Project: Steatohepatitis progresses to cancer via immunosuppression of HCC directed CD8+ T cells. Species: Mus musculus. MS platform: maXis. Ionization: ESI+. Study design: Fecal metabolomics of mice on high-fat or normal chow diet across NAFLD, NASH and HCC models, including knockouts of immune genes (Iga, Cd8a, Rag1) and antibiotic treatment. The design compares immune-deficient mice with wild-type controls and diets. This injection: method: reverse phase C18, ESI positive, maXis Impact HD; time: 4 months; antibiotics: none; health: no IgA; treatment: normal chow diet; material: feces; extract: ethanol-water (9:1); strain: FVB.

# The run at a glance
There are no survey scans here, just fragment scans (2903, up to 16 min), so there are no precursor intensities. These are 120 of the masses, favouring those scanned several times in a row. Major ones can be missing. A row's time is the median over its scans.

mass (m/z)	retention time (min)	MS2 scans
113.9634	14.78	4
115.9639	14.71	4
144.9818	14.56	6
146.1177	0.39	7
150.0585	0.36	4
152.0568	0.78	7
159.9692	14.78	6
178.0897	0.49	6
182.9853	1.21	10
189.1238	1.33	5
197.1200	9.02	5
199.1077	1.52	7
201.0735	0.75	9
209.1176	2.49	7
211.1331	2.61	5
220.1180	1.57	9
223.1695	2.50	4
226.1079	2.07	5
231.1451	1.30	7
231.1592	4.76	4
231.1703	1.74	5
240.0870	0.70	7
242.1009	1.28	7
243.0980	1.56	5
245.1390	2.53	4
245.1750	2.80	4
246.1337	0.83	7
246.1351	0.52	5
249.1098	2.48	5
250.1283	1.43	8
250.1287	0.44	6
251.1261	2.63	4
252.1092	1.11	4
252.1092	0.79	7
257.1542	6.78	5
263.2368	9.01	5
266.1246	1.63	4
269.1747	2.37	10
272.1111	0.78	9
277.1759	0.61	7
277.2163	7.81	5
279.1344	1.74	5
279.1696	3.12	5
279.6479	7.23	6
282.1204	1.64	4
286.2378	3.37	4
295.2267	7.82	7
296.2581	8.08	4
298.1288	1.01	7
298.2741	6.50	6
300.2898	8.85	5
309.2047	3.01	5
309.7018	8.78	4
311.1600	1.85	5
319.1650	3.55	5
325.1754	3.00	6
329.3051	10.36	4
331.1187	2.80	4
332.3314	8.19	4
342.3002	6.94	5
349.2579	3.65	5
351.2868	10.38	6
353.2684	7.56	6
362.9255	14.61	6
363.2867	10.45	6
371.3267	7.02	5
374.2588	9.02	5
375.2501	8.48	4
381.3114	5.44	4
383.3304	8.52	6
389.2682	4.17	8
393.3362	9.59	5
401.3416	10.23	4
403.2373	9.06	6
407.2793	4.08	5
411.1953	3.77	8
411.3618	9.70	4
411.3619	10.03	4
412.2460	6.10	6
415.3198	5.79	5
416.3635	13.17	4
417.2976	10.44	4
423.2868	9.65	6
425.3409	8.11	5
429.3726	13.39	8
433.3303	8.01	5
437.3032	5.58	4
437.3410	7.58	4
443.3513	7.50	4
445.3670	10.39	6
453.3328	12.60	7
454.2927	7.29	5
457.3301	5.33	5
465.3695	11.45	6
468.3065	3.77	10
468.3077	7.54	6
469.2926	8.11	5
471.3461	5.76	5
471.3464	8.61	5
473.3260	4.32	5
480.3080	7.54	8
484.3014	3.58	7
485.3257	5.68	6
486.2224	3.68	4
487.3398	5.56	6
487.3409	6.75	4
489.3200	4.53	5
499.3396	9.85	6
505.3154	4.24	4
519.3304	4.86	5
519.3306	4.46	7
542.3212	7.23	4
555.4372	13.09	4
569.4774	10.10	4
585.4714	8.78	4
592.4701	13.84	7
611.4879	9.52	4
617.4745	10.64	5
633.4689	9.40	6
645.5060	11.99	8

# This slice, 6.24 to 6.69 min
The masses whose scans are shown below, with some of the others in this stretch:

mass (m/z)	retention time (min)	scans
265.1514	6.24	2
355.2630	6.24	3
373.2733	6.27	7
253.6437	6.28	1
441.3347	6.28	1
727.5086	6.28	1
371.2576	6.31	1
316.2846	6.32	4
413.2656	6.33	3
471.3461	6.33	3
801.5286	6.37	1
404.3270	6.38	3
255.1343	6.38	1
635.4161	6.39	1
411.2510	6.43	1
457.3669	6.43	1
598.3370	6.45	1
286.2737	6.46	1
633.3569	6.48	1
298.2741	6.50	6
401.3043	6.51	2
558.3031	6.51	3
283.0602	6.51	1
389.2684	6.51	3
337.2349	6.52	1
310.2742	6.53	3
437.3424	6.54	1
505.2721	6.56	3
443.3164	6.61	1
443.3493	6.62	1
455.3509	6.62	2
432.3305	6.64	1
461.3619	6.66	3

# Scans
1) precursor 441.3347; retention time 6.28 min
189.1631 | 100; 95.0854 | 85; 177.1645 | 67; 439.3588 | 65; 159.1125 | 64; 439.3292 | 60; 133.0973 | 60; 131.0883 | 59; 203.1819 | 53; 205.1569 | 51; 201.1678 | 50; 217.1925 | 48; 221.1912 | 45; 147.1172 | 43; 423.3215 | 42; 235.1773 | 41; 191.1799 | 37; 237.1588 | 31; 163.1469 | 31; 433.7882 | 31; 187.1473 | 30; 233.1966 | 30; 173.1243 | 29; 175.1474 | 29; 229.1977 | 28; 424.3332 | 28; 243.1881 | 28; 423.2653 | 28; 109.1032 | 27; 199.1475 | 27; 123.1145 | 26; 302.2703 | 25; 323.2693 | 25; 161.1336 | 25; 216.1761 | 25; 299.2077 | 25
Low-mass fragments fit 159.1125 C7H15N2O2+, 147.1172 C11H15+, 133.0973 C5H13N2O2+, 95.0854 C7H11+.

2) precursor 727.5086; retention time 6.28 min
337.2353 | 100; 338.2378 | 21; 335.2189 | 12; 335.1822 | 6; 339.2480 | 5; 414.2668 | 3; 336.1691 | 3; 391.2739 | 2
Tentative composition C42H72NaO8+. Confidence 0.65.
Peaks: 337.2353 = C18H34NaO4+; 335.2189 = C18H32NaO4+; 335.1822 = C17H28NaO5+

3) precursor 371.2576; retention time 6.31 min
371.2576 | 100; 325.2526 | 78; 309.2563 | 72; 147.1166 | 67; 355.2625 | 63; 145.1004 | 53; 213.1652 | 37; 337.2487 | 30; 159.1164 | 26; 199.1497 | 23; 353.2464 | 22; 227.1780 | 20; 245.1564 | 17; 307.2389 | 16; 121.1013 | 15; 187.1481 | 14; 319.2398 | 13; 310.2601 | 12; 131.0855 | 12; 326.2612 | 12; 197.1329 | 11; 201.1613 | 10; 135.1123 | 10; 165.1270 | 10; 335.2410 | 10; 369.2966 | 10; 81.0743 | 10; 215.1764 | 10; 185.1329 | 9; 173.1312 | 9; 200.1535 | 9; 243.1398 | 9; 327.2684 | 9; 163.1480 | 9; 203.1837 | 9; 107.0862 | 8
Ion formula C24H35O3+; adduct and structure open.

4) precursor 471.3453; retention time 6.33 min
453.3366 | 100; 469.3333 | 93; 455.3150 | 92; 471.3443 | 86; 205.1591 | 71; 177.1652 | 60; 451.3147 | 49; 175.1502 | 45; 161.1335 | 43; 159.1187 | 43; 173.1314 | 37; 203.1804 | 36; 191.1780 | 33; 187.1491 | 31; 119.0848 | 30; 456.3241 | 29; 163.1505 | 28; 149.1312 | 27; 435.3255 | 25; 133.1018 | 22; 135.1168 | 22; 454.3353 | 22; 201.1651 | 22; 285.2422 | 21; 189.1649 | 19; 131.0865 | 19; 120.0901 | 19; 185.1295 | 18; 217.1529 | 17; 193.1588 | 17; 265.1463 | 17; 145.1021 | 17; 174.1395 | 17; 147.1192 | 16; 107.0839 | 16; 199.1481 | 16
Ion formula C30H47O4+; adduct and structure open. A better scan would help confirm this.

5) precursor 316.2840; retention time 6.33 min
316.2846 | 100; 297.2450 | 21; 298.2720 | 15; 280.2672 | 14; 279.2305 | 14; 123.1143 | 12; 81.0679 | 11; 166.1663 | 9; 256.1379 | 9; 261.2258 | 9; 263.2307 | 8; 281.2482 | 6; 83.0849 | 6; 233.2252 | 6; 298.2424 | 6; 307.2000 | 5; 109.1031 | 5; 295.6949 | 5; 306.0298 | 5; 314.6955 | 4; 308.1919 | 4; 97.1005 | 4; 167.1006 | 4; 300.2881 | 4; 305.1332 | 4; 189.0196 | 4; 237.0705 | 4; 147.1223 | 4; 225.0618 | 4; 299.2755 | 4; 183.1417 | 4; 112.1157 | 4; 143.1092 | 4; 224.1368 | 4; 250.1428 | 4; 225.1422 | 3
Tentative composition C18H38NO3+.

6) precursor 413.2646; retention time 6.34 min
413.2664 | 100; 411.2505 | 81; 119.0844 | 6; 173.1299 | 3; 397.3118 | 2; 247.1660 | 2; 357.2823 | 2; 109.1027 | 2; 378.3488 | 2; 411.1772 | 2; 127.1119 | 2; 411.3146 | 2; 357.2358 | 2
Tentative composition C24H38NaO4+. A better scan would help confirm this.

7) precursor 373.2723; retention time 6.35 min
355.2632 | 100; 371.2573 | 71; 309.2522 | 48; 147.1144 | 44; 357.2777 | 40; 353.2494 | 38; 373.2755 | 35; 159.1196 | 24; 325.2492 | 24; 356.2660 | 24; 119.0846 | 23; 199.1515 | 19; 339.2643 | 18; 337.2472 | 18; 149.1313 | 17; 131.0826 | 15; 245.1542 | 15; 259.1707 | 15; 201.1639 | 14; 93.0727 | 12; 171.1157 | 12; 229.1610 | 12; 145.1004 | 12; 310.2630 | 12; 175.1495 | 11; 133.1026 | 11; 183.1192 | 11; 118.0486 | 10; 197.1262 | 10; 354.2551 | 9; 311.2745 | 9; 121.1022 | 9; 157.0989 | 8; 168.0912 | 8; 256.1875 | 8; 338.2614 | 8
Ion formula C24H37O3+; adduct and structure open. A better scan would help confirm this.

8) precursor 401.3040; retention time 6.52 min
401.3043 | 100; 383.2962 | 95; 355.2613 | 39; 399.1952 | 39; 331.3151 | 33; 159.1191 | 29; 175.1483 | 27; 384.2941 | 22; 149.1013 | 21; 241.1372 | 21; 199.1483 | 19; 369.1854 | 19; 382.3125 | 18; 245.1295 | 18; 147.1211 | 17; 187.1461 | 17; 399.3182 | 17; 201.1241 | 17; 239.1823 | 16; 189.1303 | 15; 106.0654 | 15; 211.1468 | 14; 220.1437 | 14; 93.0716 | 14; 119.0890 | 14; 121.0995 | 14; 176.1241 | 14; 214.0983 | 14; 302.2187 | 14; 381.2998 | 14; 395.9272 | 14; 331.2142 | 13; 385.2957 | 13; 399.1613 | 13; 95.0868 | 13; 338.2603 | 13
Tentative composition C26H41O3+. Some main peaks are unassigned, so the spectrum may be mixed.

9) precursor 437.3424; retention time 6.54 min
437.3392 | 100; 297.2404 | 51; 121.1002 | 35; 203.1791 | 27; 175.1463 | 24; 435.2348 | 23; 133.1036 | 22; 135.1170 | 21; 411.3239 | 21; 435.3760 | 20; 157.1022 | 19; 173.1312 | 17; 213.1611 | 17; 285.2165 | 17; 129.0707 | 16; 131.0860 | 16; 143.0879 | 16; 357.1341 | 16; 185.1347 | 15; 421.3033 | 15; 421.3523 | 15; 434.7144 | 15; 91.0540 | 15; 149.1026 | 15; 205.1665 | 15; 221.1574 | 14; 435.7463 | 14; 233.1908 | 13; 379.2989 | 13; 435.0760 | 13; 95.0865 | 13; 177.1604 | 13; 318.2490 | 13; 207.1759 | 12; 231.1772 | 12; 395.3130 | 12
Low-mass fragments fit 135.1170 C10H15+, 131.0860 C10H11+, 91.0540 C7H7+.

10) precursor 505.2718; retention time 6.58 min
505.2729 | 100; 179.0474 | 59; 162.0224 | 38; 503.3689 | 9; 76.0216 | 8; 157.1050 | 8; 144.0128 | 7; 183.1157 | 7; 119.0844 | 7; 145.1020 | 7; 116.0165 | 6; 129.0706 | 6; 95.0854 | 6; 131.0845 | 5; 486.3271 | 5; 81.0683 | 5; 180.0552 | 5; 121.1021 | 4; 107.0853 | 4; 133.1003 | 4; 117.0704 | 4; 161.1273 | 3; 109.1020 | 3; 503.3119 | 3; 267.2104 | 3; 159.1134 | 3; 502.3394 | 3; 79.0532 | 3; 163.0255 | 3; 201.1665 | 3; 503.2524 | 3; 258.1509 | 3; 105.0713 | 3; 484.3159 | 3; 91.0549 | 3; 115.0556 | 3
Low-mass fragments fit 117.0704 C9H9+, 107.0853 C8H11+, 95.0854 C7H11+.

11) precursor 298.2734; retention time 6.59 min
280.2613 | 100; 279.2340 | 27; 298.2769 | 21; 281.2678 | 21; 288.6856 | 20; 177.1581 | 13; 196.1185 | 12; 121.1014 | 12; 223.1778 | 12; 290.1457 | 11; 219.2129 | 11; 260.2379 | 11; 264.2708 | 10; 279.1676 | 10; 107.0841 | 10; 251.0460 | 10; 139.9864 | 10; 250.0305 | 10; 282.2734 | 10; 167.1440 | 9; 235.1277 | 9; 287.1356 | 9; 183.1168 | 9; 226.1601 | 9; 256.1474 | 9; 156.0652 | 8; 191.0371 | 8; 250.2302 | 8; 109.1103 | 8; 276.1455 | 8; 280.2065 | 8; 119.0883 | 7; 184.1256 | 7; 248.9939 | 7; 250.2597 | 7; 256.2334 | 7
Tentative composition C18H36NO2+.

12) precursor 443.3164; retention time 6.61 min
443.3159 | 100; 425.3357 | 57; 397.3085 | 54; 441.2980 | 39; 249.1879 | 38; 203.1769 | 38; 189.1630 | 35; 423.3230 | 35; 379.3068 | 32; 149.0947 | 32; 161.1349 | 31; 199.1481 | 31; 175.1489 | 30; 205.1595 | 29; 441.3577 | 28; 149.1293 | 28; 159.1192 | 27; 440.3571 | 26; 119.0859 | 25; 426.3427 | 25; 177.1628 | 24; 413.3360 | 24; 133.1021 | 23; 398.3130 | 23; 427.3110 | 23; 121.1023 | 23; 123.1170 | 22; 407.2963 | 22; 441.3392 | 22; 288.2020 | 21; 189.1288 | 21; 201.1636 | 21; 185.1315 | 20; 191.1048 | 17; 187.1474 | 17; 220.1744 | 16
Tentative composition C28H43O4+. A better scan would help confirm this.

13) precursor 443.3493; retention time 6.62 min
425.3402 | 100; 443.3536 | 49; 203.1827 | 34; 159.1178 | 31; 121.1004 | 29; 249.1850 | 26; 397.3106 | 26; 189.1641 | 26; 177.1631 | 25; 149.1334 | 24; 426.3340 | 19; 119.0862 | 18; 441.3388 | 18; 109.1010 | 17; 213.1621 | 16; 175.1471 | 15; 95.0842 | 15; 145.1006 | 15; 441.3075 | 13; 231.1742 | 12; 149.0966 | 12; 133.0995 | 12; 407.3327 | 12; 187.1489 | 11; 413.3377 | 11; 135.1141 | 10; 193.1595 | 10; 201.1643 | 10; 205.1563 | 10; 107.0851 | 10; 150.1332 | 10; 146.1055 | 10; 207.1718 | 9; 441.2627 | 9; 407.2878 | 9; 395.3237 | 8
Tentative composition C27H48NaO3+. Confidence 0.60.
Peaks: 443.3536 = C27H48NaO3+ precursor; 425.3402 = C27H46NaO2+ loss of H2O; 413.3377 = C26H46NaO2+ loss of CH2O; 249.1850 = C16H25O2+; 231.1742 = C16H23O+; 207.1718 = C12H24NaO+; 205.1563 = C12H22NaO+; 201.1643 = C15H21+; 193.1595 = C13H21O+; 189.1641 = C14H21+; 187.1489 = C14H19+; 177.1631 = C13H21+; 175.1471 = C13H19+; 149.0966 = C10H13O+; 145.1006 = C11H13+; 121.1004 = C9H13+; 119.0862 = C9H11+; 109.1010 = C8H13+; 107.0851 = C8H11+

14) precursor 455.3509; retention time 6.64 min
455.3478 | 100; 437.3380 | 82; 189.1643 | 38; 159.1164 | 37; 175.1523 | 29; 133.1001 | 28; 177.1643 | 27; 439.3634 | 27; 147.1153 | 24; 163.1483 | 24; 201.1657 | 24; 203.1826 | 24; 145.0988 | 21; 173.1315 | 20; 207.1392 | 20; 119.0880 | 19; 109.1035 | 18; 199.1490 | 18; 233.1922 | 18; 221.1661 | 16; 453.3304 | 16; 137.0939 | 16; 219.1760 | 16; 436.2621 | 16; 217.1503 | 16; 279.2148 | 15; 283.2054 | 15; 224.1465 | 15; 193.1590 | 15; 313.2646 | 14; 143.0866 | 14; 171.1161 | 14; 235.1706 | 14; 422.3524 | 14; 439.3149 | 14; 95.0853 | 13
Low-mass fragments fit 163.1483 C12H19+, 159.1164 C12H15+, 95.0853 C7H11+.

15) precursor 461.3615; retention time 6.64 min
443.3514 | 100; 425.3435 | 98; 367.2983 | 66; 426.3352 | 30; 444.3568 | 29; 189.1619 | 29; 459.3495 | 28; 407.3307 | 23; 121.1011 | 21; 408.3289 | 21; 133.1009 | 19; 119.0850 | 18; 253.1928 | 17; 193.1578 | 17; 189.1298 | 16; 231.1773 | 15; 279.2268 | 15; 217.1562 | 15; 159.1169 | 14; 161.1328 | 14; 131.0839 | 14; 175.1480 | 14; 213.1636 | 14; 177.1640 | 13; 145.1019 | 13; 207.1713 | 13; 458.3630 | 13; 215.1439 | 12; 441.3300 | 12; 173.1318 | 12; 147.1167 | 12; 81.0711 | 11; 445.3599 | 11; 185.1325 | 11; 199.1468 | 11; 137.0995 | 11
Tentative composition C29H49O4+. A better scan would help confirm this.

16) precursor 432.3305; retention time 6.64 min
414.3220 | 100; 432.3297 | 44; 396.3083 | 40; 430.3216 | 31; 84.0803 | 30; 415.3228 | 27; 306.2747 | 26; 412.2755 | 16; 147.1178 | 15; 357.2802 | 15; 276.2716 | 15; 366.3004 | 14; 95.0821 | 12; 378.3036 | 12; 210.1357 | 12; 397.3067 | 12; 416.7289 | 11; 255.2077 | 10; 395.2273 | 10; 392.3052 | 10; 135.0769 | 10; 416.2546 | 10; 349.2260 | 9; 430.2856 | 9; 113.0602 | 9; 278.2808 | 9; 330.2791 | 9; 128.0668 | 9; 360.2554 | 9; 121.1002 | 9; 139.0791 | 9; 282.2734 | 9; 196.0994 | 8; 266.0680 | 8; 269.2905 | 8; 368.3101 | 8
Tentative composition C23H46NO6+. A better scan would help confirm this.

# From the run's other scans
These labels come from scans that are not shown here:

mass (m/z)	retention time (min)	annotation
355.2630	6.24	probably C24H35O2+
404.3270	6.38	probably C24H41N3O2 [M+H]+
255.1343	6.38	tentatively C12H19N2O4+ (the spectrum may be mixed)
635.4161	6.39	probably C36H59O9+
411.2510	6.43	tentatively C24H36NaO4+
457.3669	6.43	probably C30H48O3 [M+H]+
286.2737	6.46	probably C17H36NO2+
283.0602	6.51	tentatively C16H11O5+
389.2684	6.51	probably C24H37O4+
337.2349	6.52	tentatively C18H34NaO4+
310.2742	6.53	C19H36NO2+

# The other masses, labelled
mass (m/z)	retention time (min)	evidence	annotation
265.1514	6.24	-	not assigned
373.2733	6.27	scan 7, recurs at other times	probably C24H37O3+ (perhaps background, or a peak's tail)
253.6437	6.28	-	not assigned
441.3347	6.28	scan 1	not assigned
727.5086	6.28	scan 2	tentatively C42H72NaO8+
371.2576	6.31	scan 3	probably C24H35O3+
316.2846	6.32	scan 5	tentatively C18H38NO3+
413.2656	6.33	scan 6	tentatively C24H38NaO4+
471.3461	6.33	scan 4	probably C30H47O4+
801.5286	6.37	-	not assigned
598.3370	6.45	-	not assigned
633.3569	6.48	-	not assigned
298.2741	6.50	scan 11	tentatively C18H36NO2+
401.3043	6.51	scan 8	tentatively C26H41O3+ (the spectrum may be mixed)
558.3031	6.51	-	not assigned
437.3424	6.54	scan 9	not assigned
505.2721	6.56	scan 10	not assigned
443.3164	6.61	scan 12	tentatively C28H43O4+
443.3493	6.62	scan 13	tentatively C27H48NaO3+
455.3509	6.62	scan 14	not assigned
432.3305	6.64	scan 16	tentatively C23H46NO6+
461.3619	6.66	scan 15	tentatively C29H49O4+